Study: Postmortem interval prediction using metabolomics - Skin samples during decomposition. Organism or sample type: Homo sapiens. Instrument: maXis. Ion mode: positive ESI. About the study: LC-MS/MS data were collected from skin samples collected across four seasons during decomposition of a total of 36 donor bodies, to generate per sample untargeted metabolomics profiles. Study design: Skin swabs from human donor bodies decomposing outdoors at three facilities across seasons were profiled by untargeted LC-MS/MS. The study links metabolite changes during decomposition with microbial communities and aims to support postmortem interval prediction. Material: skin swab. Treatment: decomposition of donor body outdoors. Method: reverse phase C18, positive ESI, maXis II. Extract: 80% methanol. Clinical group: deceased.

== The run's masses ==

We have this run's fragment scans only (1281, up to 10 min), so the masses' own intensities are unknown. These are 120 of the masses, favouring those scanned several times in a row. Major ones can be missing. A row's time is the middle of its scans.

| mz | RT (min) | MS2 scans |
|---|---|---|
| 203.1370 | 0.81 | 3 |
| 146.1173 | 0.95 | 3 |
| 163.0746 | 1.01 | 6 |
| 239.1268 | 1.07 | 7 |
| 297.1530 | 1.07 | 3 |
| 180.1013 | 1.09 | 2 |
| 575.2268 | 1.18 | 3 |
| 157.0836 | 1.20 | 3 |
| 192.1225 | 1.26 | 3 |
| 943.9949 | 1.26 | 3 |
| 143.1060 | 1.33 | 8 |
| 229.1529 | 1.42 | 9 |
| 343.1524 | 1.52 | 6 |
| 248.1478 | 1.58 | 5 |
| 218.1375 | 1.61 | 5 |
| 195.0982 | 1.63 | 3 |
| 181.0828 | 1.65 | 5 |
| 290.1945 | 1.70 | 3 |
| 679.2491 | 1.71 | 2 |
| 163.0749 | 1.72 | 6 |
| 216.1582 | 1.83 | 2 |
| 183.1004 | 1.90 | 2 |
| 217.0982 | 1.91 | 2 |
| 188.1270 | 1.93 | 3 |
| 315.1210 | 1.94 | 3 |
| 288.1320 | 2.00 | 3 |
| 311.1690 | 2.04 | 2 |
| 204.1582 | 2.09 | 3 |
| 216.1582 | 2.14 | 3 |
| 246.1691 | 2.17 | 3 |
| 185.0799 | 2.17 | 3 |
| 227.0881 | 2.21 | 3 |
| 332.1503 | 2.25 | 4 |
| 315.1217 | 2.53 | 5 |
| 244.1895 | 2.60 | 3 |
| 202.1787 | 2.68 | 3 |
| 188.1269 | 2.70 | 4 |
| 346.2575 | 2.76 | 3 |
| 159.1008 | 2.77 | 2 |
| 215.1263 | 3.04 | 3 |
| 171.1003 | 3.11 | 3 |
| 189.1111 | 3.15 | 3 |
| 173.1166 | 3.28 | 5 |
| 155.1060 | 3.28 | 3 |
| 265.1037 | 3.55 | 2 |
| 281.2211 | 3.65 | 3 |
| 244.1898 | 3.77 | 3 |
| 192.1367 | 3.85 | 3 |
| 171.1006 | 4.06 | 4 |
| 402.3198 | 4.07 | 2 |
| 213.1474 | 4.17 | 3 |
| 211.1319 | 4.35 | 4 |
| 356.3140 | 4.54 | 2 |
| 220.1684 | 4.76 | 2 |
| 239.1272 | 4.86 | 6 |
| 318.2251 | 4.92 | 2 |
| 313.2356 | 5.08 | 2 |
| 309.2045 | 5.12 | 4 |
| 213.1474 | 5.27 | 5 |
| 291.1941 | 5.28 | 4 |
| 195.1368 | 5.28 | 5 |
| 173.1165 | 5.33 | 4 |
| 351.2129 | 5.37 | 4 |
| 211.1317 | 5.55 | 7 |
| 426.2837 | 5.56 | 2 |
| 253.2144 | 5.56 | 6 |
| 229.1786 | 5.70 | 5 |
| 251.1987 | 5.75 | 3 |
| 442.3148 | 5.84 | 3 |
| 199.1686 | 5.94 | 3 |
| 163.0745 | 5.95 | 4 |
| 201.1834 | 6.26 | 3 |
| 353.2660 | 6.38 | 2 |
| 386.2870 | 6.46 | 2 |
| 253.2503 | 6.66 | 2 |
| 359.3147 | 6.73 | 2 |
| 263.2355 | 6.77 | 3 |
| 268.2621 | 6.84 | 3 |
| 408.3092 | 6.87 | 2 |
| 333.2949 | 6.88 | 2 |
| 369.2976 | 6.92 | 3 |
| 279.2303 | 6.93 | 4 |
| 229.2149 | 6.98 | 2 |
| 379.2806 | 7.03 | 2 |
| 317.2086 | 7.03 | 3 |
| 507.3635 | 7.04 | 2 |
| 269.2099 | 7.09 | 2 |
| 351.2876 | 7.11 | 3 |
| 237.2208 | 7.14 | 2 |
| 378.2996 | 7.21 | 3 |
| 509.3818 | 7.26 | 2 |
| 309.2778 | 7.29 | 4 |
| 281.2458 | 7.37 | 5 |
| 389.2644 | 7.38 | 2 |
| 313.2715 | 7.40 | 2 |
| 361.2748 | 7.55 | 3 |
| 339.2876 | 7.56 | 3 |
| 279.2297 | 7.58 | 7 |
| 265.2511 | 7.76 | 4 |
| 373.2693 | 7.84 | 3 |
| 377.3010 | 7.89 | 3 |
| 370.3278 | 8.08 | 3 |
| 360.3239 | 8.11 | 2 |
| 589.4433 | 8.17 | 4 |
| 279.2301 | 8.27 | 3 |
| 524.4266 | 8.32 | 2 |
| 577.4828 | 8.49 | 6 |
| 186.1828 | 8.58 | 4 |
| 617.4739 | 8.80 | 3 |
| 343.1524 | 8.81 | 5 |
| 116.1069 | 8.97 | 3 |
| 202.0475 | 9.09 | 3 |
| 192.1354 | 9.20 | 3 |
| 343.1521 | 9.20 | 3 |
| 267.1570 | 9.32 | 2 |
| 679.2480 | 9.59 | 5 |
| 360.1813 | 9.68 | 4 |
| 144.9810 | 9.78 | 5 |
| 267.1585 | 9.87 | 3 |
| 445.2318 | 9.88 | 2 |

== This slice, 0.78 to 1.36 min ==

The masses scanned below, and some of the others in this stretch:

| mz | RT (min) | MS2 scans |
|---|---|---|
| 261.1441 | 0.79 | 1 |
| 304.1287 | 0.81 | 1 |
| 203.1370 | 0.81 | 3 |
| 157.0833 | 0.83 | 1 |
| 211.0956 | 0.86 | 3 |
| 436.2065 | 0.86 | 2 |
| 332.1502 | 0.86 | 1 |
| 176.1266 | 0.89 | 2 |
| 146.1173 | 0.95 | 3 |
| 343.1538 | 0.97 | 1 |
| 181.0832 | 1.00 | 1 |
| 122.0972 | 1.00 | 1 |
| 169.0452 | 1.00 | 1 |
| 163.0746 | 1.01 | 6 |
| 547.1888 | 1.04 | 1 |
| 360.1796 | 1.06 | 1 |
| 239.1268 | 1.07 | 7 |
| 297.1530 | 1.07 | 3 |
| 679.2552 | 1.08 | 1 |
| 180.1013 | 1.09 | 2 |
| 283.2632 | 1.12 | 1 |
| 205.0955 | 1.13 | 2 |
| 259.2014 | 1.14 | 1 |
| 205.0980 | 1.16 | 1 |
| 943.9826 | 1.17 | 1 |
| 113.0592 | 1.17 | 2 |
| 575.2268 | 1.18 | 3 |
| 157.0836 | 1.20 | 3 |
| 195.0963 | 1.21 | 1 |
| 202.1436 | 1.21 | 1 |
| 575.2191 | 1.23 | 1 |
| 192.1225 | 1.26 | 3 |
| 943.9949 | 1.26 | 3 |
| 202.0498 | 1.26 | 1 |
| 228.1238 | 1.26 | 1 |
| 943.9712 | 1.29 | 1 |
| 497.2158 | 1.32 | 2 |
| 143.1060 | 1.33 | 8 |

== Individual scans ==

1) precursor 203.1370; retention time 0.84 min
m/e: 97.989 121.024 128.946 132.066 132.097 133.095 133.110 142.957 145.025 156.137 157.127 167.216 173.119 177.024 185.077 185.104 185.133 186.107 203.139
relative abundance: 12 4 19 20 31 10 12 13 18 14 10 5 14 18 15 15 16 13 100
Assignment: The ion is C9H19N2O3+. A better scan would help confirm this.

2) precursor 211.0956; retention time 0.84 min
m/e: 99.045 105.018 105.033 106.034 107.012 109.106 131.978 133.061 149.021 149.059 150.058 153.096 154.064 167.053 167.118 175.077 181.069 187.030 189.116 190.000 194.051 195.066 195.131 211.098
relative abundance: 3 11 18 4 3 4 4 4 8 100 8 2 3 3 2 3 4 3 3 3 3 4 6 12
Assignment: Likely 2-(2-Hydroxyethoxy)ethyl benzoate, O=C(OCCOCCO)c1ccccc1 (C11H14O4, [M+H]+). Confidence 0.77. Likely class: Benzene and substituted derivatives. A better scan would help confirm this.
Ranked candidates for C11H14O4 [M+H]+: 2-(2-Hydroxyethoxy)ethyl benzoate, O=C(OCCOCCO)c1ccccc1 (77%); not listed (23%)
Peak formulas, by exact mass: m/z 211.098 C11H15O4+ (precursor); m/z 149.059 C9H9O2+; m/z 105.033 C7H5O+ benzoyl; m/z 105.018 C3H5O4+

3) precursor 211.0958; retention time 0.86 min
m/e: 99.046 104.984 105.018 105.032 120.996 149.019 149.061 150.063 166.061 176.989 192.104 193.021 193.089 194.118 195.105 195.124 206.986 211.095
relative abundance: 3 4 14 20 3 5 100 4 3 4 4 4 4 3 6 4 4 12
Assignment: Likely 2-(2-Hydroxyethoxy)ethyl benzoate, O=C(OCCOCCO)c1ccccc1 (C11H14O4, [M+H]+). Confidence 0.77. Likely class: Benzene and substituted derivatives. A better scan would help confirm this.
Ranked candidates for C11H14O4 [M+H]+: 2-(2-Hydroxyethoxy)ethyl benzoate, O=C(OCCOCCO)c1ccccc1 (77%); not listed (23%)
Peak formulas, by exact mass: m/z 211.095 C11H15O4+ (precursor); m/z 149.061 C9H9O2+; m/z 105.032 C7H5O+ benzoyl; m/z 105.018 C3H5O4+

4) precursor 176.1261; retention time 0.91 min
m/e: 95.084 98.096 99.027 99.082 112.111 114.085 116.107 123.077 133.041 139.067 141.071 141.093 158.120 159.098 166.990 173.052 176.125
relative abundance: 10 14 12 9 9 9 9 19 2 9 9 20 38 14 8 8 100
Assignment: Neutral losses: CH2O2 + H2O to 112.111. By mass alone: 112.111 C7H14N+, 98.096 C6H12N+.

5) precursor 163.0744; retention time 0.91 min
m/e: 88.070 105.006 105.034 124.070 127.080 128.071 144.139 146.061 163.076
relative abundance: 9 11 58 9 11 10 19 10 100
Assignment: Best ion formula, uncertain: C10H11O2+.

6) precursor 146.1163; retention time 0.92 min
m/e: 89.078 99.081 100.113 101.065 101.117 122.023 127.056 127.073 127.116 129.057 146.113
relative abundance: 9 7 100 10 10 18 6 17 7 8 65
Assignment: Candidate ion formulas, none certain: C7H16NO2+, score 0.45.

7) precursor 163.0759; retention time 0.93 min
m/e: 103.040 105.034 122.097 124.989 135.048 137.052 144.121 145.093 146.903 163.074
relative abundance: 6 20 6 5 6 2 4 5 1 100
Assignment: Best ion formula, uncertain: C10H11O2+. A better scan would help confirm this.

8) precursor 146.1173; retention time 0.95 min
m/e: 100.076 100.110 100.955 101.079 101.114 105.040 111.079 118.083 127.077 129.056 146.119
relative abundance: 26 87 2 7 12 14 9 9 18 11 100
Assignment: Best ion formula, uncertain: C7H16NO2+. A better scan would help confirm this. Confidence 0.87.
Peak formulas, by exact mass: m/z 146.119 C7H16NO2+ (precursor); m/z 111.079 C7H11O+; m/z 100.110 C6H14N+; m/z 100.076 C5H10NO+

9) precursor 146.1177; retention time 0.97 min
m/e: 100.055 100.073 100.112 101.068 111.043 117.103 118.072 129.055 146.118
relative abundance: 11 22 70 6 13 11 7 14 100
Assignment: Best ion formula, uncertain: C7H16NO2+.

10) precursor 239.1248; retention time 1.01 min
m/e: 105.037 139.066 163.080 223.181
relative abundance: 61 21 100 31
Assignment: The ion is C13H19O4+. A better scan would help confirm this. Some main peaks are unassigned, so the spectrum may be mixed.

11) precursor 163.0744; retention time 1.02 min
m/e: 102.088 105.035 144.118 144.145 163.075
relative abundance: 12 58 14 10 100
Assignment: Best ion formula, uncertain: C10H11O2+. Confidence 0.68.
Ranked candidates for C10H10O2 [M+H]+: Benzoylacetone, CC(=O)CC(=O)c1ccccc1 (25%); Allyl benzoate, C=CCOC(=O)c1ccccc1 (7%); 1-(7-methoxycyclohepta-1,3,4,6-tetraen-1-yl)ethanone, COC1=CC=C=CC=C1C(C)=O (6%); not listed (62%)
Peak formulas, by exact mass: m/z 163.075 C10H11O2+ (precursor); m/z 105.035 C7H5O+

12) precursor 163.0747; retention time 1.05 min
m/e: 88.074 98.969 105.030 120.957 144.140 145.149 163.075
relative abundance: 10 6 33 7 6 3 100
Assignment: Best ion formula, uncertain: C10H11O2+. A better scan would help confirm this.

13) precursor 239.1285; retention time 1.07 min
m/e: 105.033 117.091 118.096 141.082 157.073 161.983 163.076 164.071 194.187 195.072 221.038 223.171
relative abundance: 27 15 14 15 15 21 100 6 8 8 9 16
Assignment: C13H19O4+; most likely C13H18O4 as [M+H]+. No structure assigned. Confidence 0.88. Likely class: Benzene and substituted derivatives. A better scan would help confirm this.
Peak formulas, by exact mass: m/z 163.076 C10H11O2+; m/z 117.091 C6H13O2+; m/z 105.033 C7H5O+

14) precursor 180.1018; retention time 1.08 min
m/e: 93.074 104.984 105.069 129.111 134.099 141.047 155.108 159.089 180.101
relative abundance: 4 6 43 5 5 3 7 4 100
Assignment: The ion is C10H14NO2+. Confidence 0.98.
Peak formulas, by exact mass: m/z 180.101 C10H14NO2+ (precursor); m/z 105.069 C8H9+

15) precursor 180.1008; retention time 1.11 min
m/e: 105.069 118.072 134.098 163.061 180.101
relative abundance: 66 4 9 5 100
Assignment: [M+H]+ of C10H13NO2; best candidate, uncertain: 2-(2-phenylethylamino)acetic acid, O=C(O)CNCCc1ccccc1. Confidence 0.57.
Ranked candidates for C10H13NO2 [M+H]+: 2-(2-phenylethylamino)acetic acid, O=C(O)CNCCc1ccccc1 (57%); not listed (43%)
Peak formulas, by exact mass: m/z 180.101 C10H14NO2+ (precursor); m/z 134.098 C9H12N+; m/z 105.069 C8H9+

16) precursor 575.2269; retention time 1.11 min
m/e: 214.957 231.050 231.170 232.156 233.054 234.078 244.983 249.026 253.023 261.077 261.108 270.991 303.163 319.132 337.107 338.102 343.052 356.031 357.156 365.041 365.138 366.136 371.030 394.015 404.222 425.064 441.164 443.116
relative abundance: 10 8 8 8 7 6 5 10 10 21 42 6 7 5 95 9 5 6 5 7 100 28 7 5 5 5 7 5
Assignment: C31H36NaO9+; most likely C31H36O9 as [M+Na]+. No structure assigned. Confidence 0.73.
Peak formulas, by exact mass: m/z 441.164 C26H26NaO5+; m/z 261.108 C13H18NaO4+; m/z 261.077 C14H13O5+; m/z 249.026 C8H9O9+; m/z 231.170 C14H24NaO+

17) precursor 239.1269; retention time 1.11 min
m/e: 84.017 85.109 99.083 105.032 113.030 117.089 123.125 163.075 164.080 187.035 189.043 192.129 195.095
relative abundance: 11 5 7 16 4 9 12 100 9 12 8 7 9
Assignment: C13H19O4+; most likely C13H18O4 as [M+H]+. No structure assigned. Confidence 0.93. Likely class: Benzene and substituted derivatives. A better scan would help confirm this.
Ranked candidates for C13H18O4 [M+H]+: 1-(2-hydroxypropoxy)propan-2-yl benzoate, CC(O)COCC(C)OC(=O)c1ccccc1 (17%); 1-(1-hydroxypropan-2-yloxy)propan-2-yl benzoate, CC(CO)OCC(C)OC(=O)c1ccccc1 (8%); 2-(2-hydroxypropoxy)propyl benzoate, CC(O)COC(C)COC(=O)c1ccccc1 (8%); 3-(3-hydroxypropoxy)propyl benzoate, O=C(OCCCOCCCO)c1ccccc1 (5%); 2-(1-hydroxypropan-2-yloxy)propyl benzoate, CC(CO)OC(C)COC(=O)c1ccccc1 (4%); not listed (58%)
Peak formulas, by exact mass: m/z 163.075 C10H11O2+; m/z 117.089 C6H13O2+

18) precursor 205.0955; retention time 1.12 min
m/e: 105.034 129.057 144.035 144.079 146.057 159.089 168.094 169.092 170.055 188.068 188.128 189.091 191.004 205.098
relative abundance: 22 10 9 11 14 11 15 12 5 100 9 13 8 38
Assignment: Best ion formula, uncertain: C11H13N2O2+.

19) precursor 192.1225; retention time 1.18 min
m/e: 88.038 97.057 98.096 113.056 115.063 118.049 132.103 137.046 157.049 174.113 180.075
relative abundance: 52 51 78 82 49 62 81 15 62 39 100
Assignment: Neutral losses: H2O to 174.113, C2H4O2 to 132.103. By mass alone: 118.049 C4H8NO3+, 98.096 C6H12N+, 88.038 C3H6NO2+.

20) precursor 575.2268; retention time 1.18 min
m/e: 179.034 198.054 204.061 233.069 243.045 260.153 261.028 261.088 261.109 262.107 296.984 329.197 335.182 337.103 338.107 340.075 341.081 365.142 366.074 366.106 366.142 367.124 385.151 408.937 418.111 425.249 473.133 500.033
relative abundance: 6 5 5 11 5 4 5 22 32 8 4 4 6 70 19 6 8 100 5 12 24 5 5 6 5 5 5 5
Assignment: C31H36NaO9+; most likely C31H36O9 as [M+Na]+. No structure assigned. Confidence 0.73.
Peak formulas, by exact mass: m/z 365.142 C22H21O5+; m/z 261.109 C13H18NaO4+; m/z 261.088 C16H14NaO2+; m/z 179.034 C9H7O4+

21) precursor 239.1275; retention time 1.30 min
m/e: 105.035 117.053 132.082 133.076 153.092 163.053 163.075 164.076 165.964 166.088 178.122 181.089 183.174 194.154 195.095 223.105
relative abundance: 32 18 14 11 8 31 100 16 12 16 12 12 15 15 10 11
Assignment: The ion is C13H19O4+. A better scan would help confirm this.

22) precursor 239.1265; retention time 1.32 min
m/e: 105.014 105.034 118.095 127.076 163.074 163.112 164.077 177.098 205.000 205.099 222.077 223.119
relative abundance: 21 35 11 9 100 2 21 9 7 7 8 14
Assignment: The ion is C13H19O4+. A better scan would help confirm this. Some main peaks are unassigned, so the spectrum may be mixed.

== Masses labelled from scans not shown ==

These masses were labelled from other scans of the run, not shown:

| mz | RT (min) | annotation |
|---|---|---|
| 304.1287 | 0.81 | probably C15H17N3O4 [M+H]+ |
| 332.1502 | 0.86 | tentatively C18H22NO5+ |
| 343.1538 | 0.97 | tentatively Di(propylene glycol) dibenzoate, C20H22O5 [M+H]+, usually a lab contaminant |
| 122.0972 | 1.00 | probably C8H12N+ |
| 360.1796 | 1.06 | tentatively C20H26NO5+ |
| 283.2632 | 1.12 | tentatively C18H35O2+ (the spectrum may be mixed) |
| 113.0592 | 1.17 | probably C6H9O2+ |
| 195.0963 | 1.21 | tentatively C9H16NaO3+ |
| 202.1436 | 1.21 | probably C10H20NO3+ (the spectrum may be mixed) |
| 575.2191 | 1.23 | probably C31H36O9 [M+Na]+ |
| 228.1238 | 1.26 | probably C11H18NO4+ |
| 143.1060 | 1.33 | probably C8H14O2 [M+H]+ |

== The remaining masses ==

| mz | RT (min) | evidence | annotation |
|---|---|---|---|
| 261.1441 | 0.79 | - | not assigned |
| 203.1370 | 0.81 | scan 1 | probably C9H19N2O3+ |
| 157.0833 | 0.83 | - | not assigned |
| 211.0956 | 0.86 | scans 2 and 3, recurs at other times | likely 2-(2-Hydroxyethoxy)ethyl benzoate, C11H14O4 [M+H]+, usually a lab contaminant (perhaps background, or a peak's tail) |
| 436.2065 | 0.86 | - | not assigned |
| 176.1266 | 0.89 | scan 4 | not assigned |
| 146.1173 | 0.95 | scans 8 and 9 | tentatively C7H16NO2+ |
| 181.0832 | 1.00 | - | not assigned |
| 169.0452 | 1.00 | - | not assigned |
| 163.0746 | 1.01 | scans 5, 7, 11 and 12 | tentatively C10H11O2+ |
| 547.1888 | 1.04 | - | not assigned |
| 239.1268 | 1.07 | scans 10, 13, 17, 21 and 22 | probably C13H18O4 [M+H]+ |
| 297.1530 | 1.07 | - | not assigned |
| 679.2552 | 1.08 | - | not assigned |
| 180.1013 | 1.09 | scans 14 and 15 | tentatively 2-(2-phenylethylamino)acetic acid, C10H13NO2 [M+H]+ |
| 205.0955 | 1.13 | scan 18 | tentatively C11H13N2O2+ |
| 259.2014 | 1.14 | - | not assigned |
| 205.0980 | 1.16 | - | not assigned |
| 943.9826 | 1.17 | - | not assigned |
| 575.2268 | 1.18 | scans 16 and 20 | probably C31H36O9 [M+Na]+ |
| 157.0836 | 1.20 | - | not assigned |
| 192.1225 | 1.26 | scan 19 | not assigned |
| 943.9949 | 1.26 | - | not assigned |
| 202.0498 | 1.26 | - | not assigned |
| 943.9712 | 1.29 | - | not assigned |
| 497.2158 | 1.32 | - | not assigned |